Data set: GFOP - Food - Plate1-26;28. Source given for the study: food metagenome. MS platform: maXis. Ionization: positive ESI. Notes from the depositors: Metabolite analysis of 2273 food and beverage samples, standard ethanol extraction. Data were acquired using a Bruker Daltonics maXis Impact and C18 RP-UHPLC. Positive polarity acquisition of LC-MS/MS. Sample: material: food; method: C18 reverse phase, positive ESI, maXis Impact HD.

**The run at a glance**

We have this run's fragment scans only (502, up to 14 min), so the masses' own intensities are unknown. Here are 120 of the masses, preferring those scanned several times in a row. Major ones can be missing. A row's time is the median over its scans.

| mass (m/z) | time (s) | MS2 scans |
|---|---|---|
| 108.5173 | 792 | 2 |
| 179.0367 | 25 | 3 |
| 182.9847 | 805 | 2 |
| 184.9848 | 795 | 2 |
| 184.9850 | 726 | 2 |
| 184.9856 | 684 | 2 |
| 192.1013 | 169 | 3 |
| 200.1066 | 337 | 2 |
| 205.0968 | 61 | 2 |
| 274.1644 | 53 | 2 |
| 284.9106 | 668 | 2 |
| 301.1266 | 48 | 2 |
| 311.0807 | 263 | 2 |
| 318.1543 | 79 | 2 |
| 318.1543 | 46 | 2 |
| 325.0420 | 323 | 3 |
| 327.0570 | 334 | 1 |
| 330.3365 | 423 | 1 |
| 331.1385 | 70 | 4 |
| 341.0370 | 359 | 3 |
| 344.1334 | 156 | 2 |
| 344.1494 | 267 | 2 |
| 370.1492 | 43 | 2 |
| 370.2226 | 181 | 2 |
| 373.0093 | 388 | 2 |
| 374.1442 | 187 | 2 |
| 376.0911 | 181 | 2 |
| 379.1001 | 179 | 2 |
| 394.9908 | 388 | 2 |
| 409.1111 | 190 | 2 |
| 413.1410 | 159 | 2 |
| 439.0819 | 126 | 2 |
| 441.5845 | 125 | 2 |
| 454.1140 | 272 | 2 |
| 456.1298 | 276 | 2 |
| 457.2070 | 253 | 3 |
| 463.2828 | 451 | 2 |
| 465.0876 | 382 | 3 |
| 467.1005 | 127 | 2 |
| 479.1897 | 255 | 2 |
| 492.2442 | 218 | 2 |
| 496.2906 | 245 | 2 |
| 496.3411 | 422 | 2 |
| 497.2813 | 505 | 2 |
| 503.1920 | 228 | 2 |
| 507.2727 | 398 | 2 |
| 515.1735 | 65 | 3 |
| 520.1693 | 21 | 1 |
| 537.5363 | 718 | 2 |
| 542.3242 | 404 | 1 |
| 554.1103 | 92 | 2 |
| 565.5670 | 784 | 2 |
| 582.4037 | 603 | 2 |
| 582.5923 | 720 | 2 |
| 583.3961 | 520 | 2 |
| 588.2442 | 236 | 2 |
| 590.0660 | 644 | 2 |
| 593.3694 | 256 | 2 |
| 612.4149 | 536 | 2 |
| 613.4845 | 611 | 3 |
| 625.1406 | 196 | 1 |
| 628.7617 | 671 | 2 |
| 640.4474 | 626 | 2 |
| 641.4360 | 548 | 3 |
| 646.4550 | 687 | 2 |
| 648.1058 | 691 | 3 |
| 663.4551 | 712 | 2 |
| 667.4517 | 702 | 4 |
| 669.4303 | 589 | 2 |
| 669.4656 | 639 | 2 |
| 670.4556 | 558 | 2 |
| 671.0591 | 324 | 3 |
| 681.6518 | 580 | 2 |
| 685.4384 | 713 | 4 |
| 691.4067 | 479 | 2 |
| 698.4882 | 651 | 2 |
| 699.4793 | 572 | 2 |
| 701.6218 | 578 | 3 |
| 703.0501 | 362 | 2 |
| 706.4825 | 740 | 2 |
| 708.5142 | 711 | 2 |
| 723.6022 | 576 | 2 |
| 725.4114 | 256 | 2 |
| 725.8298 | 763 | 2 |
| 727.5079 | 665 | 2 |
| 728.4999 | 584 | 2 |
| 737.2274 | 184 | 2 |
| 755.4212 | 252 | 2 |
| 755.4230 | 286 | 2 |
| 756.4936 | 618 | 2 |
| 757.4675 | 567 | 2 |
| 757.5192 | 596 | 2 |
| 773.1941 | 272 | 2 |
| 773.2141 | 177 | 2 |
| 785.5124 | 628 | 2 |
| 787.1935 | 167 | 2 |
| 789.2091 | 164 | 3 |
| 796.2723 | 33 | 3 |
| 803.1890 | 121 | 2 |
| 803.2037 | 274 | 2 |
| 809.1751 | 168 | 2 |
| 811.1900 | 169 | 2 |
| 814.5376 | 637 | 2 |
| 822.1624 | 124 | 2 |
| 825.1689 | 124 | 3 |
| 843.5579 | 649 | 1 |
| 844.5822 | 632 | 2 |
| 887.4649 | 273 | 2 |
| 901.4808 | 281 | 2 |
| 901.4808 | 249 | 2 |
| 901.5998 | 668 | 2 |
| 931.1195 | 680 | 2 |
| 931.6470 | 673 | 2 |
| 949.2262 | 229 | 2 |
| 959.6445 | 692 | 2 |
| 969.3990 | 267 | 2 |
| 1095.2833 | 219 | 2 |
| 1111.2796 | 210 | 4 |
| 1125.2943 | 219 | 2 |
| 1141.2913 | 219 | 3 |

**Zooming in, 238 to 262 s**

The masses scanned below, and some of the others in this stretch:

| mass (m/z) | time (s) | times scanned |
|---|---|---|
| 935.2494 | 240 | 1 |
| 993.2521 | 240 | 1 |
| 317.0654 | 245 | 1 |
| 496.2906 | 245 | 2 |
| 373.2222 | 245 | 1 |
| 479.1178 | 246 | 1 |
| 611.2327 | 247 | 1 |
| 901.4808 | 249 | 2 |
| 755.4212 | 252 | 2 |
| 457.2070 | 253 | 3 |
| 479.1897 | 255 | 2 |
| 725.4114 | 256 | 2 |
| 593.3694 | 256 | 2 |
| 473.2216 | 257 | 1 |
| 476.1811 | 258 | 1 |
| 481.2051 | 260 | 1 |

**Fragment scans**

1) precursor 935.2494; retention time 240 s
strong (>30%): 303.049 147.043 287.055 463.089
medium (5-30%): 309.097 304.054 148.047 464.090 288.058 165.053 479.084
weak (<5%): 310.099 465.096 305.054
Ion formula C42H47O24+; adduct and structure open.
Fragment ions: 463.089 C21H19O12+; 309.097 C15H17O7+; 303.049 C15H11O7+; 287.055 C15H11O6+; 147.043 C9H7O2+

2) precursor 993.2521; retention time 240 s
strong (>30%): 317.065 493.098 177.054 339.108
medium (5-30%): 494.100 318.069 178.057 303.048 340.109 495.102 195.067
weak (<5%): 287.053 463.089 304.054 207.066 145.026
Tentative composition C44H49O26+.
Fragment ions: 339.108 C16H19O8+; 317.065 C16H13O7+; 303.048 C15H11O7+; 177.054 C10H9O3+

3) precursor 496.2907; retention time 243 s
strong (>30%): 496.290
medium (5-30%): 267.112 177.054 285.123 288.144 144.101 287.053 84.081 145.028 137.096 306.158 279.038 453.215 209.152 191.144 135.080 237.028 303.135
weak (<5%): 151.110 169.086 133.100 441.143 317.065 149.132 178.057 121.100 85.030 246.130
Low-mass fragments fit 149.132 C11H17+, 137.096 C9H13O+, 133.100 C10H13+, 121.100 C9H13+, 84.081 C5H10N+. No confident formula. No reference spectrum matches.

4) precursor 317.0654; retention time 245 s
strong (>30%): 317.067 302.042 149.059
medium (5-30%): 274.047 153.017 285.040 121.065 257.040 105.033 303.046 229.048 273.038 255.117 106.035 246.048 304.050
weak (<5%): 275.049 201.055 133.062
Tentative: Isorhamnetin (C16H12O7, [M+H]+), COc1cc(-c2oc3cc(O)cc(O)c3c(=O)c2O)ccc1O, or a close isomer. The isomer Tamarixetin (COc1ccc(-c2oc3cc(O)cc(O)c3c(=O)c2O)cc1O) fits about as well.
Fragment ions: 317.067 C16H13O7+ precursor; 302.042 C15H10O7+•; 285.040 C15H9O6+ (CH4O lost); 274.047 C14H10O6+•; 273.038 C14H9O6+ (C2H4O lost); 229.048 C13H9O4+ (C3H4O3 lost); 153.017 C7H5O4+

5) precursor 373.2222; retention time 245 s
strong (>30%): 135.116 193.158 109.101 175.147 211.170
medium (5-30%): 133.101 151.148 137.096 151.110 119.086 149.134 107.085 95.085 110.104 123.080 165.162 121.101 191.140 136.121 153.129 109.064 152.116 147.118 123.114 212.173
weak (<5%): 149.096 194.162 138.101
Ion C19H33O7+, likely [M+H]+ of C19H32O7; structure open.
Chance of each structure for C19H32O7 [M+H]+: CC1=CC(=O)CC(C)(C)C1CCC(C)OC1OC(CO)C(O)C(O)C1O 12%; other 88%
Fragment ions: 211.170 C13H23O2+; 193.158 C13H21O+; 175.147 C13H19+; 151.148 C11H19+; 149.096 C10H13O+; 137.096 C9H13O+; 135.116 C10H15+; 133.101 C10H13+; 123.080 C8H11O+; 121.101 C9H13+; 119.086 C9H11+; 109.101 C8H13+; 109.064 C7H9O+; 107.085 C8H11+; 95.085 C7H11+

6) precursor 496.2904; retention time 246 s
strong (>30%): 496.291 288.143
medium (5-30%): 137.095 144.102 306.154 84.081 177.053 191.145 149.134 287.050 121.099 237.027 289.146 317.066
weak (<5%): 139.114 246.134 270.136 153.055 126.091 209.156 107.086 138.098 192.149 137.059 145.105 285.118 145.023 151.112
Low-mass fragments fit 153.055 C8H9O3+, 151.112 C10H15O+, 144.102 C7H14NO2+, 107.086 C8H11+, 84.081 C5H10N+. No confident formula. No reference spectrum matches.

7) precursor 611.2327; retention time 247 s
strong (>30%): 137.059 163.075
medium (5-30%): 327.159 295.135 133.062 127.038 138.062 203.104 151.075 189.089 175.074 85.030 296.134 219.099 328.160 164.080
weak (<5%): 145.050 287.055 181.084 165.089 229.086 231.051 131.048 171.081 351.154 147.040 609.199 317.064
Ion C29H39O14+, likely [M+H]+ of C29H38O14; structure open. Class: Lignan glycosides.
Chance of each structure for C29H38O14 [M+H]+: COc1cc(CC(CO)C(COC2OC(COC(=O)CC(=O)O)C(O)C(O)C2O)Cc2ccc(O)c(OC)c2)ccc1O (in silico) 18%; other 82%
Fragment ions: 327.159 C20H23O4+; 287.055 C15H11O6+; 231.051 C9H11O7+; 229.086 C14H13O3+; 181.084 C10H13O3+; 175.074 C11H11O2+; 171.081 C12H11O+; 163.075 C10H11O2+; 151.075 C9H11O2+; 145.050 C6H9O4+; 137.059 C8H9O2+; 131.048 C9H7O+; 127.038 C6H7O3+

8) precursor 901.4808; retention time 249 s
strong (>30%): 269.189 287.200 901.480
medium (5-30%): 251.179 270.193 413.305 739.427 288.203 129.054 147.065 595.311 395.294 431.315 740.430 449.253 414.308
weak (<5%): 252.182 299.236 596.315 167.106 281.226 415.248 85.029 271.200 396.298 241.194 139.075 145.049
Ion formula C45H73O18+; adduct and structure open.
Chance of each structure: CC(CCC1(O)OC2CC3C4CC=C5CC(O)CC(OC6OC(CO)C(O)C(O)C6O)C5(C)C4CCC3(C)C2C1C)COC1OC(CO)C(O)C(O)C1OC1OC(C)C(O)C(O)C1O as [M+H-H2O]+ 15%; CC(CCC1(O)OC2CC3C4CC=C5CC(O)CC(OC6OC(CO)C(O)C(O)C6OC6OC(C)C(O)C(O)C6O)C5(C)C4CCC3(C)C2C1C)COC1OC(CO)C(O)C(O)C1O as [M+H-H2O]+ 9%; CC(CCC1(O)OC2CC3C4=CC=C5CC(OC6OC(CO)C(O)C(O)C6OC6OC(C)C(O)C(O)C6O)CCC5(C)C4CCC3(C)C2C1C)COC1OC(CO)C(O)C(O)C1O as [M+H]+ 8%; CC1CCC2(OC1)OC1CC3C4CC=C5CC(OC6OC(CO)C(O)C(OC7OC(CO)C(O)C(O)C7O)C6OC6OC(C)C(O)C(O)C6O)CC(O)C5(C)C4CCC3(C)C1C2C as [M+H]+ 4%; CC(CCC1(O)OC2CC3C4CC=C5CC(OC6OC(CO)C(O)C(O)C6OC6OC(C)C(O)C(O)C6O)CC(O)C5(C)C4CCC3(C)C2C1C)COC1OC(CO)C(O)C(O)C1O as [M+H-H2O]+ (in silico) 3%; other 61%
Fragment ions: 901.480 C45H73O18+ precursor; 739.427 C39H63O13+; 595.311 C31H47O11+; 449.253 C25H37O7+; 431.315 C27H43O4+; 415.248 C25H35O5+; 413.305 C27H41O3+; 395.294 C27H39O2+; 299.236 C21H31O+; 287.200 C19H27O2+; 281.226 C21H29+; 269.189 C19H25O+; 251.179 C19H23+; 167.106 C10H15O2+; 147.065 C6H11O4+; 129.054 C6H9O3+

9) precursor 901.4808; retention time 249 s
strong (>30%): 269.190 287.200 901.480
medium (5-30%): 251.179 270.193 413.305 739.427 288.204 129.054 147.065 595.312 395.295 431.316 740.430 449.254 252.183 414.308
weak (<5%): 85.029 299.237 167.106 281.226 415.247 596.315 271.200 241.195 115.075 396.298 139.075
Ion formula C45H73O18+; adduct and structure open. Class: Steroids and steroid derivatives.
Chance of each structure: CC(CCC1(O)OC2CC3C4CC=C5CC(O)CC(OC6OC(CO)C(O)C(O)C6O)C5(C)C4CCC3(C)C2C1C)COC1OC(CO)C(O)C(O)C1OC1OC(C)C(O)C(O)C1O as [M+H-H2O]+ 15%; CC(CCC1(O)OC2CC3C4CC=C5CC(O)CC(OC6OC(CO)C(O)C(O)C6OC6OC(C)C(O)C(O)C6O)C5(C)C4CCC3(C)C2C1C)COC1OC(CO)C(O)C(O)C1O as [M+H-H2O]+ 9%; CC(CCC1(O)OC2CC3C4=CC=C5CC(OC6OC(CO)C(O)C(O)C6OC6OC(C)C(O)C(O)C6O)CCC5(C)C4CCC3(C)C2C1C)COC1OC(CO)C(O)C(O)C1O as [M+H]+ 8%; CC1CCC2(OC1)OC1CC3C4CC=C5CC(OC6OC(CO)C(O)C(OC7OC(CO)C(O)C(O)C7O)C6OC6OC(C)C(O)C(O)C6O)CC(O)C5(C)C4CCC3(C)C1C2C as [M+H]+ 4%; CC(CCC1(O)OC2CC3C4CC=C5CC(OC6OC(CO)C(O)C(O)C6OC6OC(C)C(O)C(O)C6O)CC(O)C5(C)C4CCC3(C)C2C1C)COC1OC(CO)C(O)C(O)C1O as [M+H-H2O]+ (in silico) 3%; other 61%
Fragment ions: 901.480 C45H73O18+ precursor; 739.427 C39H63O13+; 595.312 C31H47O11+; 449.254 C25H37O7+; 431.316 C27H43O4+; 413.305 C27H41O3+; 395.295 C27H39O2+; 299.237 C21H31O+; 287.200 C19H27O2+; 281.226 C21H29+; 269.190 C19H25O+; 251.179 C19H23+; 167.106 C10H15O2+; 147.065 C6H11O4+; 129.054 C6H9O3+; 85.029 C4H5O2+

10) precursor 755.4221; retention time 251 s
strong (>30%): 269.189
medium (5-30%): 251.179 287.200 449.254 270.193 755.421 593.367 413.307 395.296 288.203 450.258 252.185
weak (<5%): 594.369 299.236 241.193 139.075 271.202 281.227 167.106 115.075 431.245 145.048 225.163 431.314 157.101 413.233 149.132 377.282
Ion formula C39H63O14+; adduct and structure open.
Fragment ions: 755.421 C39H63O14+ precursor; 593.367 C33H53O9+; 449.254 C25H37O7+; 413.307 C27H41O3+; 395.296 C27H39O2+; 299.236 C21H31O+; 287.200 C19H27O2+; 269.189 C19H25O+; 251.179 C19H23+; 241.193 C18H25+; 139.075 C8H11O2+

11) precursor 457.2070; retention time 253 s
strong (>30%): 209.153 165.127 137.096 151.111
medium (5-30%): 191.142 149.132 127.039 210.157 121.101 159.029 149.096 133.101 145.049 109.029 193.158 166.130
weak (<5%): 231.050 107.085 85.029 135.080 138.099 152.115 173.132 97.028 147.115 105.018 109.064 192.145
Ion formula C22H33O10+; adduct and structure open. Class: Fatty Acyls.
Fragment ions: 231.050 C9H11O7+; 209.153 C13H21O2+; 193.158 C13H21O+; 191.142 C13H19O+; 165.127 C11H17O+; 159.029 C6H7O5+; 151.111 C10H15O+; 149.132 C11H17+; 149.096 C10H13O+; 145.049 C6H9O4+; 137.096 C9H13O+; 133.101 C10H13+; 127.039 C6H7O3+; 121.101 C9H13+; 109.029 C6H5O2+; 107.085 C8H11+; 85.029 C4H5O2+

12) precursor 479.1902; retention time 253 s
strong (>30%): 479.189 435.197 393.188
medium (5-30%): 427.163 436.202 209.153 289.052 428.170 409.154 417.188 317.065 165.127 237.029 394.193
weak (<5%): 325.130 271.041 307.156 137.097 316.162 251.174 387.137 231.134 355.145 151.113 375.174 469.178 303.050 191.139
Ion C22H32NaO10+, likely [M+Na]+ of C22H32O10; structure open.
Chance of each structure for C22H32O10 [M+Na]+: CC1=CC(=O)CC(C)(C)C1C=CC(C)OC1OC(COC(=O)CC(=O)O)C(O)C(O)C1O (in silico) 19%; other 81%
Fragment ions: 479.189 C22H32NaO10+ precursor; 435.197 C21H32NaO8+ (CO2 lost); 417.188 C21H30NaO7+ (CH2O3 lost); 393.188 C19H30NaO7+ (C3H2O3 lost); 289.052 C9H14NaO9+; 271.041 C9H12NaO8+; 231.134 C13H20NaO2+; 209.153 C13H21O2+; 165.127 C11H17O+

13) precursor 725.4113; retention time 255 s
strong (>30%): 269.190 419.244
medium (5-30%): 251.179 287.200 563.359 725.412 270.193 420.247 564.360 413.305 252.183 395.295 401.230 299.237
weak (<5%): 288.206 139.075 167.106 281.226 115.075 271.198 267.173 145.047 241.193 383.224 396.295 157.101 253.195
Ion formula C38H61O13+; adduct and structure open.
Chance of each structure for C38H60O13 [M+H]+: CC1CCC2(OC1)OC1CC3C4CC=C5CC(O)CC(OC6OCC(O)C(O)C6OC6OC(CO)C(O)C(O)C6O)C5(C)C4CCC3(C)C1C2C 11%; other 89%
Fragment ions: 725.412 C38H61O13+ precursor; 563.359 C32H51O8+; 419.244 C24H35O6+; 413.305 C27H41O3+; 401.230 C24H33O5+; 395.295 C27H39O2+; 299.237 C21H31O+; 287.200 C19H27O2+; 269.190 C19H25O+; 251.179 C19H23+; 167.106 C10H15O2+; 139.075 C8H11O2+

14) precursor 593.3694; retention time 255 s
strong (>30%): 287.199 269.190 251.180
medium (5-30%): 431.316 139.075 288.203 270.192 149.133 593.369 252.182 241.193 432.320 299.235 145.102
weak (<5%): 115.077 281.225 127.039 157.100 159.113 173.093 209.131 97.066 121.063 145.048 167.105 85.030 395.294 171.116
Ion C33H53O9+, likely [M+H]+ of C33H52O9; structure open.
Fragment ions: 593.369 C33H53O9+ precursor; 431.316 C27H43O4+; 299.235 C21H31O+; 287.199 C19H27O2+; 281.225 C21H29+; 269.190 C19H25O+; 251.180 C19H23+; 241.193 C18H25+; 157.100 C12H13+; 145.102 C11H13+; 139.075 C8H11O2+; 127.039 C6H7O3+

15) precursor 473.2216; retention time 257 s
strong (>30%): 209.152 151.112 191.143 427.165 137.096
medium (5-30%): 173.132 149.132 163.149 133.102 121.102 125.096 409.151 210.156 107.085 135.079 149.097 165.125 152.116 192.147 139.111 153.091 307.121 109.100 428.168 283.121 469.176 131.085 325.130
Low-mass fragments fit 173.132 C13H17+, 163.149 C12H19+, 149.132 C11H17+, 137.096 C9H13O+, 131.085 C10H11+, 125.096 C8H13O+, 107.085 C8H11+. No confident formula. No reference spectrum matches.

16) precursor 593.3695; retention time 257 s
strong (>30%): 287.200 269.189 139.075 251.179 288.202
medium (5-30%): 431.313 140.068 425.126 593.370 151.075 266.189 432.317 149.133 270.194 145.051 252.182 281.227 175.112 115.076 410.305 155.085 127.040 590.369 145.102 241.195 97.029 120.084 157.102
Ion C33H53O9+, likely [M+H]+ of C33H52O9; structure open.
Fragment ions: 593.370 C33H53O9+ precursor; 431.313 C27H43O4+; 287.200 C19H27O2+; 281.227 C21H29+; 269.189 C19H25O+; 251.179 C19H23+; 241.195 C18H25+; 175.112 C12H15O+; 155.085 C12H11+; 151.075 C9H11O2+; 149.133 C11H17+; 139.075 C8H11O2+; 127.040 C6H7O3+; 115.076 C6H11O2+

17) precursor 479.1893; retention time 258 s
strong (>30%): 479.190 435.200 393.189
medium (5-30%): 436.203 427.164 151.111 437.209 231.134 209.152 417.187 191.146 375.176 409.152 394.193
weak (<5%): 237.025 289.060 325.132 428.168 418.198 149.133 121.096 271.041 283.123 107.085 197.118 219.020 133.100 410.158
Ion C22H32NaO10+, likely [M+Na]+ of C22H32O10; structure open.
Chance of each structure for C22H32O10 [M+Na]+: CC1=CC(=O)CC(C)(C)C1C=CC(C)OC1OC(COC(=O)CC(=O)O)C(O)C(O)C1O (in silico) 19%; other 81%
Fragment ions: 479.190 C22H32NaO10+ precursor; 435.200 C21H32NaO8+ (CO2 lost); 417.187 C21H30NaO7+ (CH2O3 lost); 375.176 C19H28NaO6+; 231.134 C13H20NaO2+; 209.152 C13H21O2+; 151.111 C10H15O+; 149.133 C11H17+

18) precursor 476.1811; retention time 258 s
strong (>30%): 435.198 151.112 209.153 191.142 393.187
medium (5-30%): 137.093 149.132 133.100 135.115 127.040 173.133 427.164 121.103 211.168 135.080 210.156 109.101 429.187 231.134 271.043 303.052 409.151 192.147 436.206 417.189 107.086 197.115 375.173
Low-mass fragments fit 173.133 C13H17+, 151.112 C10H15O+, 149.132 C11H17+, 127.040 C6H7O3+, 109.101 C8H13+, 107.086 C8H11+. No confident formula. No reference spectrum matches.

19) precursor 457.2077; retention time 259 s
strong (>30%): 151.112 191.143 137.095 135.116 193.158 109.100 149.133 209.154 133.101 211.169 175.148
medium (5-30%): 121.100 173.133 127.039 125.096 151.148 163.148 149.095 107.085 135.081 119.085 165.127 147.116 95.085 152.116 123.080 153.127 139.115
Comes out with scan 12, and together they fit one molecule, C22H32O10, as [M+Na]+ there and [M+H]+ here. That would make the ion C22H33O10+.
Chance of each structure for C22H32O10 [M+H]+: CC1=CC(=O)CC(C)(C)C1C=CC(C)OC1OC(COC(=O)CC(=O)O)C(O)C(O)C1O (in silico) 18%; other 82%
Fragment ions: 211.169 C13H23O2+; 209.154 C13H21O2+; 193.158 C13H21O+; 191.143 C13H19O+; 175.148 C13H19+; 173.133 C13H17+; 165.127 C11H17O+; 163.148 C12H19+; 153.127 C10H17O+; 151.148 C11H19+; 151.112 C10H15O+; 149.133 C11H17+; 149.095 C10H13O+; 147.116 C11H15+; 137.095 C9H13O+; 135.116 C10H15+; 135.081 C9H11O+; 133.101 C10H13+; 127.039 C6H7O3+; 125.096 C8H13O+; 123.080 C8H11O+; 121.100 C9H13+; 119.085 C9H11+; 109.100 C8H13+; 107.085 C8H11+; 95.085 C7H11+

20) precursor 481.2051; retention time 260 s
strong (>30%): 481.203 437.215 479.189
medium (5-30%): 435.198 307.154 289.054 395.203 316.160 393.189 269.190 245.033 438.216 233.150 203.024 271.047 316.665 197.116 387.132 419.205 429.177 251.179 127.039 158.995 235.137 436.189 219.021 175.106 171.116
Ion C22H34NaO10+, likely [M+Na]+ of C22H34O10; structure open. A better scan would help confirm this.
Fragment ions: 481.203 C22H34NaO10+ precursor; 437.215 C21H34NaO8+ (CO2 lost); 435.198 C21H32NaO8+ (CH2O2 lost); 429.177 C20H29O10+ (C2H5Na lost); 419.205 C21H32NaO7+ (CH2O3 lost); 395.203 C19H32NaO7+ (C3H2O3 lost); 307.154 C17H23O5+; 269.190 C19H25O+; 251.179 C19H23+; 233.150 C13H22NaO2+; 197.116 C11H17O3+; 171.116 C13H15+; 127.039 C6H7O3+

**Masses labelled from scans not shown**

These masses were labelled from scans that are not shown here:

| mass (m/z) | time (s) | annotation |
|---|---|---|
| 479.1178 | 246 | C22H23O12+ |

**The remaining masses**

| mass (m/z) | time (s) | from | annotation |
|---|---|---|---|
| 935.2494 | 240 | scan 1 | C42H47O24+ |
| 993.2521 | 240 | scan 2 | tentatively C44H49O26+ |
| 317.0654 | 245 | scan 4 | tentatively Isorhamnetin or an isomer, C16H12O7 [M+H]+ |
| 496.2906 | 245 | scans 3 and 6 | unknown |
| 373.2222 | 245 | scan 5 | probably C19H32O7 [M+H]+ |
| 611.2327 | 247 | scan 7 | probably C29H38O14 [M+H]+ |
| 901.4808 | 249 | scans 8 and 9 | C45H73O18+ |
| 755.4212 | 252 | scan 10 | C39H63O14+ |
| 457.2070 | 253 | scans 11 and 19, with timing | probably [M+H]+ of the molecule that gives 479.1897 (C22H32O10) |
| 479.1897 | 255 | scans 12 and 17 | probably C22H32O10 [M+Na]+ |
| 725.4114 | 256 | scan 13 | C38H61O13+ |
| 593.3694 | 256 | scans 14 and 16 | probably C33H52O9 [M+H]+ |
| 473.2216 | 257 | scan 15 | unknown |
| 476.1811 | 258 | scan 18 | unknown |
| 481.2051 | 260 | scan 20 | probably C22H34O10 [M+Na]+ |

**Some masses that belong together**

- At 255 s, 2 masses probably come from one molecule, C22H32O10: 479.1897 [M+Na]+ and 457.2070 [M+H]+.